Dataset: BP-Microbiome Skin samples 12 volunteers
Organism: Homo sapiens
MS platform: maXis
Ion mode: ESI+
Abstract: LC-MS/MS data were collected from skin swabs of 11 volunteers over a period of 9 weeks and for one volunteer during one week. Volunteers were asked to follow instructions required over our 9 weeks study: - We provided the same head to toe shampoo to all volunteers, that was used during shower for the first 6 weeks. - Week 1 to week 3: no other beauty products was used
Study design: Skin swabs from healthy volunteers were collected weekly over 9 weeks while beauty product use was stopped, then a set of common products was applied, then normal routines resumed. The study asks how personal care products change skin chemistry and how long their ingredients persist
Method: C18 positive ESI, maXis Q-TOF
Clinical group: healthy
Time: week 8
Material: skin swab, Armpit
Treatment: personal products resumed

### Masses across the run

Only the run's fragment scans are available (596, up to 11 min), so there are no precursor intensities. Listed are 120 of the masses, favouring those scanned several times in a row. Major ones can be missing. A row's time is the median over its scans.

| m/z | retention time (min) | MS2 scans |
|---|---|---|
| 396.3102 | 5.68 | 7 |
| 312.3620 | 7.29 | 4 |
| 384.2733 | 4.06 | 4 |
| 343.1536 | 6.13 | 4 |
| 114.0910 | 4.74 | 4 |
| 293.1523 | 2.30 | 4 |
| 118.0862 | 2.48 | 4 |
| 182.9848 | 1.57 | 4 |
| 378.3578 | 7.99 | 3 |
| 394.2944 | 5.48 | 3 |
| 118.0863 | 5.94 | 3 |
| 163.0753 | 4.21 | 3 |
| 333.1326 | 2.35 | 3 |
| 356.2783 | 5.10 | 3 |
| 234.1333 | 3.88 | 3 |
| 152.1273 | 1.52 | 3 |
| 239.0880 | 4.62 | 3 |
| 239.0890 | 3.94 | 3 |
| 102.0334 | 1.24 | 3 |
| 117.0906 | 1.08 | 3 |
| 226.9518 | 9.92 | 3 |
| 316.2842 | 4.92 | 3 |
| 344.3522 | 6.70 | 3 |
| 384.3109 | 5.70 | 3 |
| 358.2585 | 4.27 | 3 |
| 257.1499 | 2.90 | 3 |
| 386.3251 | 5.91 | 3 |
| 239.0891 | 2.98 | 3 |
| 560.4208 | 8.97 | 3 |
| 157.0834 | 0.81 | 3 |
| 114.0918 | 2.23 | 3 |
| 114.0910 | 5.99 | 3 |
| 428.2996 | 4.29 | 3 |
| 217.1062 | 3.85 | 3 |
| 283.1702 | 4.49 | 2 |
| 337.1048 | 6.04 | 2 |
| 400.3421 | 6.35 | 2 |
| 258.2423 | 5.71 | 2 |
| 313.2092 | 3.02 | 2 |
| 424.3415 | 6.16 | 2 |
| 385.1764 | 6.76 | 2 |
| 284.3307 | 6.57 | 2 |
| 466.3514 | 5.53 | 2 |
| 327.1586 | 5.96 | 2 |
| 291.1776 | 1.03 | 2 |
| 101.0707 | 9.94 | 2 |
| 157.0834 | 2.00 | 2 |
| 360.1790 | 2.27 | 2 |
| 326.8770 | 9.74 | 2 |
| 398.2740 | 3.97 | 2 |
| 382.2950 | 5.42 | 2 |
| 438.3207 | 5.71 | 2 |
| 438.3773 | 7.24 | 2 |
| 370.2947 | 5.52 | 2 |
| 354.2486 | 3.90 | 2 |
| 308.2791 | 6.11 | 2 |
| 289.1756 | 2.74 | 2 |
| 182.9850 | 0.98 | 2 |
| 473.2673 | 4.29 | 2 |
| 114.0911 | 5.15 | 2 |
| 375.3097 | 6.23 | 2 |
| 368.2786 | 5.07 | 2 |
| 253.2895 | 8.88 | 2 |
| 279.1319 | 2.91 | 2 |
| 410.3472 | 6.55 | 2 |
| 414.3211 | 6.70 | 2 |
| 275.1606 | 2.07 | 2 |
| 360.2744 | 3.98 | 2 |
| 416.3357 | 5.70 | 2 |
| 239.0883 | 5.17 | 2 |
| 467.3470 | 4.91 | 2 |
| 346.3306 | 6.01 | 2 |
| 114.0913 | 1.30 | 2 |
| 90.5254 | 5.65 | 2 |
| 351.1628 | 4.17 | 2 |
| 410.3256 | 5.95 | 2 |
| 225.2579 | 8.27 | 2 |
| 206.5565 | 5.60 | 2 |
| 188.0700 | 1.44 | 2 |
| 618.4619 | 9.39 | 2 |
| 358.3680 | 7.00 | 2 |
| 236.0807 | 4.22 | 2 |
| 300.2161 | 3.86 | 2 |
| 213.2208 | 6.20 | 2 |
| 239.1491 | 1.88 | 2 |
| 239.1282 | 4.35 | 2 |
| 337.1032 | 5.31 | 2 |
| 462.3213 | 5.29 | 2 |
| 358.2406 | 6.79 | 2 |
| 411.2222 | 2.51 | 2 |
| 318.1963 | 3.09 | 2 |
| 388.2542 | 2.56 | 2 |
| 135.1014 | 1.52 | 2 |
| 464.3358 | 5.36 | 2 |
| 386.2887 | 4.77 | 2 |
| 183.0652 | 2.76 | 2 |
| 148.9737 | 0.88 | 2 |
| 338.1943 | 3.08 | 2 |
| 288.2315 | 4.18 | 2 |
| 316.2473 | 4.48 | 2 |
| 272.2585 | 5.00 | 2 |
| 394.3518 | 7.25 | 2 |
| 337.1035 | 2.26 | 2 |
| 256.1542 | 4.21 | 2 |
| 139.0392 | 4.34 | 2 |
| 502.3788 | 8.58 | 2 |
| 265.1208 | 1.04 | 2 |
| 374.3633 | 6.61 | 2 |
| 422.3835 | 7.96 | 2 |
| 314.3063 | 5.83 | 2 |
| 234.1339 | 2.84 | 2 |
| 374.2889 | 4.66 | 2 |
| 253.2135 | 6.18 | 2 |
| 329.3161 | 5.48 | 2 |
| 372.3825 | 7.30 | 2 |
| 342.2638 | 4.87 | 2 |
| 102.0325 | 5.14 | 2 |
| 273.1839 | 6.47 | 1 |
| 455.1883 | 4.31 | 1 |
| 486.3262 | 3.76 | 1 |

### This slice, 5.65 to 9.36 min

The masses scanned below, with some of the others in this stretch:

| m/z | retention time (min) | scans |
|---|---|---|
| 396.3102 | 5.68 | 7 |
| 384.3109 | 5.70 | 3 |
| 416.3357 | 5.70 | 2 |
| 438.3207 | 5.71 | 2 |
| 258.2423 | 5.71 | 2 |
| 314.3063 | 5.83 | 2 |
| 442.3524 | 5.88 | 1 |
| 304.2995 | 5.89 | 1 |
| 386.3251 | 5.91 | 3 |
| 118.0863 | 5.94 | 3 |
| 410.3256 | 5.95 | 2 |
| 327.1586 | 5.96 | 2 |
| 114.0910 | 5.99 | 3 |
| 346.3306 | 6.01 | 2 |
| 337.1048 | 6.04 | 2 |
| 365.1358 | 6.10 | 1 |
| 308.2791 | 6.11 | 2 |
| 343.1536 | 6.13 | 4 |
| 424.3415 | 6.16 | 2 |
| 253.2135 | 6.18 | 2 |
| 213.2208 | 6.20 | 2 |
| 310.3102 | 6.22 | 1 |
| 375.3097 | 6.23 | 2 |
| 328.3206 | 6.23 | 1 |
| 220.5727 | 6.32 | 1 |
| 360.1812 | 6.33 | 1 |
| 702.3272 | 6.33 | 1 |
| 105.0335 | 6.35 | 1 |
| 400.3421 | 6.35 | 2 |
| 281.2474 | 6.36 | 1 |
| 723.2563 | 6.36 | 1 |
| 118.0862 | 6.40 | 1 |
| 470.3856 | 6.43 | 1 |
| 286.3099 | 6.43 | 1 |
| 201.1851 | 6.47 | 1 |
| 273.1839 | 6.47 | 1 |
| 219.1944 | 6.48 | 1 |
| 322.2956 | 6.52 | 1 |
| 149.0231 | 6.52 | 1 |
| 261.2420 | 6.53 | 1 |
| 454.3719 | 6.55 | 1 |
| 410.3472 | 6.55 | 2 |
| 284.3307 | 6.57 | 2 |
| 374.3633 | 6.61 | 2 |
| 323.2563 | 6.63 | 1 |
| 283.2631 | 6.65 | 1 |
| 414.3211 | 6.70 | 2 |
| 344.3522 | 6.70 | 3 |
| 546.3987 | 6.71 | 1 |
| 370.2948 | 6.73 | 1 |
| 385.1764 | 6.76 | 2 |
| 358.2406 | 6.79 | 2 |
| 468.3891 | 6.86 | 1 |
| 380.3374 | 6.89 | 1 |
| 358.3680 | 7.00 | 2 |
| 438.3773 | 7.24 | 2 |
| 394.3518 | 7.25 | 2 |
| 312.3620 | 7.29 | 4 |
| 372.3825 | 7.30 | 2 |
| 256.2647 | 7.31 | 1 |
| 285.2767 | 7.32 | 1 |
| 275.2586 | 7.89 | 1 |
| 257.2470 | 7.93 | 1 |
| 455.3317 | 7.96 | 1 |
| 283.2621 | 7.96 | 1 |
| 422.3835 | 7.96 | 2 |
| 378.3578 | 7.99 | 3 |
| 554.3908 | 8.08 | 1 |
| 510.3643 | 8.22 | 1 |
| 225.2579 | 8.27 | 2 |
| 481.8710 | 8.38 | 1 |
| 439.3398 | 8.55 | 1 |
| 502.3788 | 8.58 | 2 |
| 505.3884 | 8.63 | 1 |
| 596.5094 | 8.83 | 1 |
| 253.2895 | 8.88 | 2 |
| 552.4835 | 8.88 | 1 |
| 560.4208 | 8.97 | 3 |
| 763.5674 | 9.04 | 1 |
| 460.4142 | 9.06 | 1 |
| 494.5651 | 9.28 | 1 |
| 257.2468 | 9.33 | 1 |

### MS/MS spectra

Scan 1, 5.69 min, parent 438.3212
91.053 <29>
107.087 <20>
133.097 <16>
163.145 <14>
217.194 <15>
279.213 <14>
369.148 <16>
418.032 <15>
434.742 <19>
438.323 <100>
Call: Ion formula probably C25H44NO5+.

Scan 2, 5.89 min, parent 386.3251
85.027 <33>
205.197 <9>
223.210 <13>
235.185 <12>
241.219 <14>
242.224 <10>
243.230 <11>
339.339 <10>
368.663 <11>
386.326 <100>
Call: Lipid: CAR 15:0 (C22H43NO4, [M+H]+).
Peak assignments:
  m/z 85.027 C4H5O2+
  m/z 205.197 C15H25+
  m/z 243.230 C15H31O2+ (loss of C7H13NO2)
  m/z 386.326 C22H44NO4+ precursor

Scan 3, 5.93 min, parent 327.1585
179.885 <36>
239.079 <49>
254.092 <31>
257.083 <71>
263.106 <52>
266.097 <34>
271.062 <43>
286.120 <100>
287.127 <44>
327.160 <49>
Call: Ion C20H23O4+, likely [M+H]+ of C20H22O4; structure open. Much of the strong signal is not assigned to this ion.

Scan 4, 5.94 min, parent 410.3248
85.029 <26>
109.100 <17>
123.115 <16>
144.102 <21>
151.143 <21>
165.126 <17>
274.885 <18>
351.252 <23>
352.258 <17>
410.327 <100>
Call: CAR 17:2, C24H43NO4, [M+H]+; acylcarnitine by its class-specific fragments. The chain is known only by its carbons and double bonds.
Peak assignments:
  m/z 85.029 C4H5O2+
  m/z 109.100 C8H13+
  m/z 144.102 C7H14NO2+
  m/z 165.126 C11H17O+
  m/z 351.252 C21H35O4+ (loss of C3H9N)
  m/z 410.327 C24H44NO4+ precursor

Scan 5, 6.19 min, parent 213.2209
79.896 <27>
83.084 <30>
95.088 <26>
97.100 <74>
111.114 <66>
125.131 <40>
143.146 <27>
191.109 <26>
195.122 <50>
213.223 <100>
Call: Ion formula probably C14H29O+. Much of the strong signal is not assigned to this ion.

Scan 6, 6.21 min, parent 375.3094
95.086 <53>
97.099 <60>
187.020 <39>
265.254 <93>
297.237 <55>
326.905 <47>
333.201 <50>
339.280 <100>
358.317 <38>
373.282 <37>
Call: Ion formula probably C21H43O5+. A better scan would help confirm this. Much of the strong signal is not assigned to this ion.

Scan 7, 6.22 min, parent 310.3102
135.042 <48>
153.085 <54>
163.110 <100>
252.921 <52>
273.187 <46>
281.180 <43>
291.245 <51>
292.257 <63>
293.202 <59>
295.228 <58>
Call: Not annotated.

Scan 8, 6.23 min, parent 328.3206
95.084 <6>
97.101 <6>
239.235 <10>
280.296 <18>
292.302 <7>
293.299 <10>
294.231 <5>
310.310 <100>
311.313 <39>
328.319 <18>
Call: Ion C20H42NO2+, likely [M+H]+ of C20H41NO2; structure open.
Peak assignments:
  m/z 95.084 C7H11+
  m/z 97.101 C7H13+
  m/z 239.235 C16H31O+ (loss of C4H11NO)
  m/z 292.302 C20H38N+ (loss of 2 H2O)
  m/z 310.310 C20H40NO+ (loss of H2O)
  m/z 328.319 C20H42NO2+ precursor

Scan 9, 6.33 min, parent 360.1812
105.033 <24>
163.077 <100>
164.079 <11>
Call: Tentatively Di(propylene glycol) dibenzoate, CC(COCC(C)OC(=O)c1ccccc1)OC(=O)c1ccccc1 (C20H22O5, [M+NH4]+). Likely class: Benzene and substituted derivatives.
Ranked candidates for C20H22O5 [M+NH4]+:
  Di(propylene glycol) dibenzoate, CC(COCC(C)OC(=O)c1ccccc1)OC(=O)c1ccccc1, p=0.63
  2-(2-benzoyloxypropoxy)propyl benzoate, CC(COC(=O)c1ccccc1)OCC(C)OC(=O)c1ccccc1, p=0.14
  2-(1-benzoyloxypropan-2-yloxy)propyl benzoate, CC(COC(=O)c1ccccc1)OC(C)COC(=O)c1ccccc1, p=0.06
  3-(3-benzoyloxypropoxy)propyl benzoate, O=C(OCCCOCCCOC(=O)c1ccccc1)c1ccccc1, p=0.04
  not listed, p=0.13
Peak assignments:
  m/z 105.033 C7H5O+
  m/z 163.077 C10H11O2+ (loss of C10H15NO3)

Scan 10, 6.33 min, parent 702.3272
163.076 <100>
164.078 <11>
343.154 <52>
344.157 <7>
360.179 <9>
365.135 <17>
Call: Comes out with scan 9, and the two masses fit one molecule, C20H22O5, as [M+NH4]+ there and [2M+NH4]+ here. The ion is then C40H48NO10+.
Peak assignments:
  m/z 163.076 C10H11O2+
  m/z 343.154 C20H23O5+
  m/z 360.179 C20H26NO5+

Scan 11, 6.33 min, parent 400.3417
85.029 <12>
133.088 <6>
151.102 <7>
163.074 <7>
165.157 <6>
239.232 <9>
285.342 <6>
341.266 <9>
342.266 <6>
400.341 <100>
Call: Ion formula probably C23H46NO4+.

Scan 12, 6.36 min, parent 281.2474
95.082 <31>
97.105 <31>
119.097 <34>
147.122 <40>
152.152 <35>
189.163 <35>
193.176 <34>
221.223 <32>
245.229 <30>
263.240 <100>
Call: Composition C18H33O2+; not identified further. A better scan would help confirm this. Much of the strong signal is not assigned to this ion.

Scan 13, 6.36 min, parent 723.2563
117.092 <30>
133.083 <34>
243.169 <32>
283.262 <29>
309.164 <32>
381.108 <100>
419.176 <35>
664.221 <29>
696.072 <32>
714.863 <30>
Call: Comes out with scan 9, and together they fit one molecule, C20H22O5, as [M+NH4]+ there and [2M+K]+ here. From this scan alone: Small ions: 117.092 C6H13O2+. Tentative formulas, best first: C28H43N4O18+, score 0.17.

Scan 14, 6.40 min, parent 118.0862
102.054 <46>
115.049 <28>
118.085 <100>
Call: Composition C5H12NO2+; not identified further. A better scan would help confirm this.
Peak assignments:
  m/z 102.054 C4H8NO2+ (loss of CH4)
  m/z 118.085 C5H12NO2+ precursor

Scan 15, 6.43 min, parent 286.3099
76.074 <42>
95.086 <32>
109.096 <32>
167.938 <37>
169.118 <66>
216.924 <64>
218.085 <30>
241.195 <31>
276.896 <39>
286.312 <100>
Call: Small ions: 76.074 C3H10NO+.

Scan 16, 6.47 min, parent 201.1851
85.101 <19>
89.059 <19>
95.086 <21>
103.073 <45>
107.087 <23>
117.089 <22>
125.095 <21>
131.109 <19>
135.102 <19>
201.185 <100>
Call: Ion C12H25O2+, likely [M+H]+ of C12H24O2; structure open.

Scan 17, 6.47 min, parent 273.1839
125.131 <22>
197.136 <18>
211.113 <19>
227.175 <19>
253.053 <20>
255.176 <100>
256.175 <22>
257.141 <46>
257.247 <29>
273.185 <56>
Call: Composition C18H25O2+; not identified further. A better scan would help confirm this.

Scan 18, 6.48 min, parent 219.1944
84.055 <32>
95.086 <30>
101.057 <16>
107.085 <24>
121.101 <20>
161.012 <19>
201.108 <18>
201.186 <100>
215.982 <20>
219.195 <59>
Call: Ion formula probably C12H27O3+. A better scan would help confirm this.
Ranked candidates for C12H26O3 [M+H]+:
  8,8-Dimethoxy-2,6-dimethyl-2-octanol, COC(CC(C)CCCC(C)(C)O)OC, p=0.13
  not listed, p=0.87
Peak assignments:
  m/z 95.086 C7H11+
  m/z 107.085 C8H11+
  m/z 121.101 C9H13+
  m/z 201.186 C12H25O2+ (loss of H2O)
  m/z 219.195 C12H27O3+ precursor

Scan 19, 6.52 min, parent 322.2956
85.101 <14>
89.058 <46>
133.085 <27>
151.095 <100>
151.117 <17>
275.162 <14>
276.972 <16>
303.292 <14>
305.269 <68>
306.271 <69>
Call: Ion C17H40NO4+, likely [M+NH4]+ of C17H36O4; structure open.

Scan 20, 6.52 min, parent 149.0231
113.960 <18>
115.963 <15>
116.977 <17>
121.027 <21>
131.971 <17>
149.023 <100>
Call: Ion formula probably C8H5O3+.

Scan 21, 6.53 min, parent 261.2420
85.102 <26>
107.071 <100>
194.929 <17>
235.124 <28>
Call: Ion formula probably C15H33O3+.
Peak assignments:
  m/z 85.102 C6H13+ (loss of C9H20O3)
  m/z 107.071 C4H11O3+ (loss of C11H22)

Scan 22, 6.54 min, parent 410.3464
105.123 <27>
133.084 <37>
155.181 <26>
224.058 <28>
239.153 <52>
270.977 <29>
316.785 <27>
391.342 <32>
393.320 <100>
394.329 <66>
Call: Composition C21H48NO6+; not identified further. A better scan would help confirm this. Much of the strong signal is not assigned to this ion.

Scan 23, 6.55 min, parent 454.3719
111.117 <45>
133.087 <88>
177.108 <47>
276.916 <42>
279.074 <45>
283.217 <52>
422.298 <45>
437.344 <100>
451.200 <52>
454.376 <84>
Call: Ion formula probably C23H52NO7+. A better scan would help confirm this. Much of the strong signal is not assigned to this ion.

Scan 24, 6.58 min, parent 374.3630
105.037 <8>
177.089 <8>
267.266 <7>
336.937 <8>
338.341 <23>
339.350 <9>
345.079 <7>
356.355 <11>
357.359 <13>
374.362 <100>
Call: Ion formula probably C22H48NO3+.

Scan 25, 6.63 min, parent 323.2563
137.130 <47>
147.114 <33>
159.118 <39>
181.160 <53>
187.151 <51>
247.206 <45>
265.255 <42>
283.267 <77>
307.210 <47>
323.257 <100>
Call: Ion formula probably C18H36NaO3+. This ion alone may not settle the call.

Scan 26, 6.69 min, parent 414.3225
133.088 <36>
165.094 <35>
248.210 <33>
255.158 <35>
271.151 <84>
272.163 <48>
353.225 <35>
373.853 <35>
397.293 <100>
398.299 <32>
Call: Ion formula probably C23H44NO5+. Much of the strong signal is not assigned to this ion.

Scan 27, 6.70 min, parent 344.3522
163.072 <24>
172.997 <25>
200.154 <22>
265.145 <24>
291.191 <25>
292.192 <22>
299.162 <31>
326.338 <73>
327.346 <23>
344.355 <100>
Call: Ion formula probably C21H46NO2+. Much of the strong signal is not assigned to this ion.

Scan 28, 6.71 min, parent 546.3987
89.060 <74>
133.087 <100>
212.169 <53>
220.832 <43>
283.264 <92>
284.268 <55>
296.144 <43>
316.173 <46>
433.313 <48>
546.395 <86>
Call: Ion formula probably C29H56NO8+. A better scan would help confirm this.

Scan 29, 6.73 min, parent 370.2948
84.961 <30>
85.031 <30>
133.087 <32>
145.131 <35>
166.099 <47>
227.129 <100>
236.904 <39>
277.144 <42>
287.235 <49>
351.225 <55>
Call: Composition C21H40NO4+; not identified further. A better scan would help confirm this.

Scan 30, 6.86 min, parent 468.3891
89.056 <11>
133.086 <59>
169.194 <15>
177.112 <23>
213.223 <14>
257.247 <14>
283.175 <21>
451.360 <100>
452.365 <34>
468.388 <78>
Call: Ion formula probably C24H54NO7+.
Ranked candidates for C24H50O7 [M+NH4]+:
  Hexaethylene glycol monododecyl ether, CCCCCCCCCCCCOCCOCCOCCOCCOCCOCCO, p=0.44
  not listed, p=0.56
Peak assignments:
  m/z 169.194 C12H25+
  m/z 213.223 C14H29O+
  m/z 257.247 C16H33O2+
  m/z 283.175 C12H27O7+ (loss of C12H27N)
  m/z 451.360 C24H51O7+ (loss of NH3)
  m/z 468.388 C24H54NO7+ precursor

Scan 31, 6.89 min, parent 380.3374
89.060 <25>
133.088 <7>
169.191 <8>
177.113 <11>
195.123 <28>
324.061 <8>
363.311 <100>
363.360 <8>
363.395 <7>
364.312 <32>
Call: Likely 3,6,9,12-Tetraoxatetracosan-1-ol, CCCCCCCCCCCCOCCOCCOCCOCCO or a close isomer (C20H42O5, [M+NH4]+).
Peak assignments:
  m/z 195.123 C8H19O5+ (loss of C12H27N)
  m/z 363.311 C20H43O5+ (loss of NH3)

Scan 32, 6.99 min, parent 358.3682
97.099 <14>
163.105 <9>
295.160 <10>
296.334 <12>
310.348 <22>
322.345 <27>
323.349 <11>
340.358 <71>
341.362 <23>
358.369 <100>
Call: Composition C22H48NO2+; not identified further.
Peak assignments:
  m/z 310.348 C21H44N+ (loss of CH4O2)
  m/z 322.345 C22H44N+ (loss of 2 H2O)
  m/z 340.358 C22H46NO+ (loss of H2O)
  m/z 358.369 C22H48NO2+ precursor

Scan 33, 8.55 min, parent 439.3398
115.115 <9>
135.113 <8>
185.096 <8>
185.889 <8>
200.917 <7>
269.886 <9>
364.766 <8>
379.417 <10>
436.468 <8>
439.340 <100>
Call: No confident match or formula.

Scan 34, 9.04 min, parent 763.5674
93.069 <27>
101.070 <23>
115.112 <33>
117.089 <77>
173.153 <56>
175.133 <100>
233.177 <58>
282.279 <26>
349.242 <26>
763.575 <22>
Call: Small ions: 101.070 C4H9N2O+.

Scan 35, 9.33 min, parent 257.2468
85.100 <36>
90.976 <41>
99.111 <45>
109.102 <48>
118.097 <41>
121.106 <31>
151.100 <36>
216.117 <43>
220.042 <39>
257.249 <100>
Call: Ion formula probably C16H33O2+. Much of the strong signal is not assigned to this ion.

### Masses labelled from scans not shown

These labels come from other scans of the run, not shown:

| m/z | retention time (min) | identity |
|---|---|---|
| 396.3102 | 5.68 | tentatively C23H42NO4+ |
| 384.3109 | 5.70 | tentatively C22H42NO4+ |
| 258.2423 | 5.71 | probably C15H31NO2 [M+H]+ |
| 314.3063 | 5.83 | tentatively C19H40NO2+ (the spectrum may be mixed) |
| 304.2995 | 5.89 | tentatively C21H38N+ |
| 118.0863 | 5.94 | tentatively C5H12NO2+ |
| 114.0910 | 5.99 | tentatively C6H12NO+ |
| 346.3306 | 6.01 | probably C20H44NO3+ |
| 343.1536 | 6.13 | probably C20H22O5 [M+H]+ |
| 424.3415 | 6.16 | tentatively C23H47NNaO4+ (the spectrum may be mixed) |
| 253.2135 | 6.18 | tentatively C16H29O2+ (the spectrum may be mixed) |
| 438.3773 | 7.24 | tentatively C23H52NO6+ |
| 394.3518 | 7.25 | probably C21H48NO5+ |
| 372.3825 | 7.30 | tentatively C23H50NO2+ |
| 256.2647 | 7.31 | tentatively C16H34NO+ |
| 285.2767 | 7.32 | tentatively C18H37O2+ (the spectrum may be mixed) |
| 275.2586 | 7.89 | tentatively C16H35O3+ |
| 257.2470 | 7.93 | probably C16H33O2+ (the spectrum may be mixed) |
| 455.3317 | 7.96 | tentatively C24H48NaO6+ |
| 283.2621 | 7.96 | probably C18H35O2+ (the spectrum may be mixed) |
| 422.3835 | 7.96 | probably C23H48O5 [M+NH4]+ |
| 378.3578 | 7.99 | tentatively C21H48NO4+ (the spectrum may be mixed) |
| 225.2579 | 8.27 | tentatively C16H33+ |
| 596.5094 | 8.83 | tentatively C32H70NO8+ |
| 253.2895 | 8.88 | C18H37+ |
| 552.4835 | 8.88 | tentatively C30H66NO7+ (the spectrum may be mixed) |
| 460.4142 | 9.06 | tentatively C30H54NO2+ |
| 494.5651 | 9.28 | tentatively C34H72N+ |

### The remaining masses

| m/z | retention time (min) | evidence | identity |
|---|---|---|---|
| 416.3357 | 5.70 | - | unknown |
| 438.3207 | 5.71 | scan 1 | tentatively C25H44NO5+ |
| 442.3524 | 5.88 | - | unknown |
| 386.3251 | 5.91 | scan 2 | CAR 15:0, C22H43NO4 [M+H]+ |
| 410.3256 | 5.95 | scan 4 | CAR 17:2, C24H43NO4 [M+H]+ |
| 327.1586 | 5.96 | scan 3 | probably C20H22O4 [M+H]+ (the spectrum may be mixed) |
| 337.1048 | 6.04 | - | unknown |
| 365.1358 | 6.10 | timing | probably [M+Na]+ of the molecule that gives 343.1536 (C20H22O5) |
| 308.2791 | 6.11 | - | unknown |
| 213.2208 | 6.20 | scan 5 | tentatively C14H29O+ (the spectrum may be mixed) |
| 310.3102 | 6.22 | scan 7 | unknown |
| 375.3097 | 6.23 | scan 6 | tentatively C21H43O5+ (the spectrum may be mixed) |
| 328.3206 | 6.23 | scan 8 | probably C20H41NO2 [M+H]+ |
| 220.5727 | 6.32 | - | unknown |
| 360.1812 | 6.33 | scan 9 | tentatively Di(propylene glycol) dibenzoate, C20H22O5 [M+NH4]+, usually a lab contaminant |
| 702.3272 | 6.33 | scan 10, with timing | probably [2M+NH4]+ of the molecule that gives 360.1812 (tentatively Di(propylene glycol) dibenzoate), usually a lab contaminant |
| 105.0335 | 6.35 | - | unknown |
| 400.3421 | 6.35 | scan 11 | tentatively C23H46NO4+ |
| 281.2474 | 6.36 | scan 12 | probably C18H33O2+ (the spectrum may be mixed) |
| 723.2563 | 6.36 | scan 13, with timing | probably [2M+K]+ of the molecule that gives 360.1812 (tentatively Di(propylene glycol) dibenzoate), usually a lab contaminant |
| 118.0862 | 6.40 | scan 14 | probably C5H12NO2+ |
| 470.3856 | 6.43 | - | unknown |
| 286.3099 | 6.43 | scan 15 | unknown |
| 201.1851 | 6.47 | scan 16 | probably C12H24O2 [M+H]+ |
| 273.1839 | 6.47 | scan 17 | probably C18H25O2+ |
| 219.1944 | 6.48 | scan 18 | tentatively C12H27O3+ |
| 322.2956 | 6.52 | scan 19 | probably C17H36O4 [M+NH4]+ |
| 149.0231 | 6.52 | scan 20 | tentatively C8H5O3+ |
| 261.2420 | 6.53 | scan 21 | tentatively C15H33O3+ |
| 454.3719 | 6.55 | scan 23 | tentatively C23H52NO7+ (the spectrum may be mixed) |
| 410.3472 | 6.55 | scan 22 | probably C21H48NO6+ (the spectrum may be mixed) |
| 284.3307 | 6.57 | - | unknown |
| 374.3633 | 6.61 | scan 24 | tentatively C22H48NO3+ |
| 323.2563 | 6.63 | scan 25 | tentatively C18H36NaO3+ |
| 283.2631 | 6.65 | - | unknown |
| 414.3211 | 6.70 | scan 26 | tentatively C23H44NO5+ (the spectrum may be mixed) |
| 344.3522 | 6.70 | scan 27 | tentatively C21H46NO2+ (the spectrum may be mixed) |
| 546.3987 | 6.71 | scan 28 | tentatively C29H56NO8+ |
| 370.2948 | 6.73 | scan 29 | probably C21H40NO4+ |
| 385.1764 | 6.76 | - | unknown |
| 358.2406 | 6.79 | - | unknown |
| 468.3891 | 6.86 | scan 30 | tentatively C24H54NO7+ |
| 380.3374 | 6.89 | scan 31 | likely 3,6,9,12-Tetraoxatetracosan-1-ol or an isomer, C20H42O5 [M+NH4]+, usually a lab contaminant |
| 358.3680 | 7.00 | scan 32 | C22H48NO2+ |
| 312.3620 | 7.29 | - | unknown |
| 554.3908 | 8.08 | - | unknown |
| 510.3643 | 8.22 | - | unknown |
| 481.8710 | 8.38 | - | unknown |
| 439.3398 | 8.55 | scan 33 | unknown |
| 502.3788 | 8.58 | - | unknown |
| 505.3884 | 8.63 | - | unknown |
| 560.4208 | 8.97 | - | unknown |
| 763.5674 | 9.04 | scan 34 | unknown |
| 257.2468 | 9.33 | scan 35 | tentatively C16H33O2+ (the spectrum may be mixed) |

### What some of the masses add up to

- At 6.13 min, 2 masses probably come from one molecule, C20H22O5: 343.1536 [M+H]+ and 365.1358 [M+Na]+.
- At 6.33 min, 3 masses probably come from one molecule, tentatively Di(propylene glycol) dibenzoate (C20H22O5), usually a lab contaminant: 360.1812 [M+NH4]+, 702.3272 [2M+NH4]+ and 723.2563 [2M+K]+.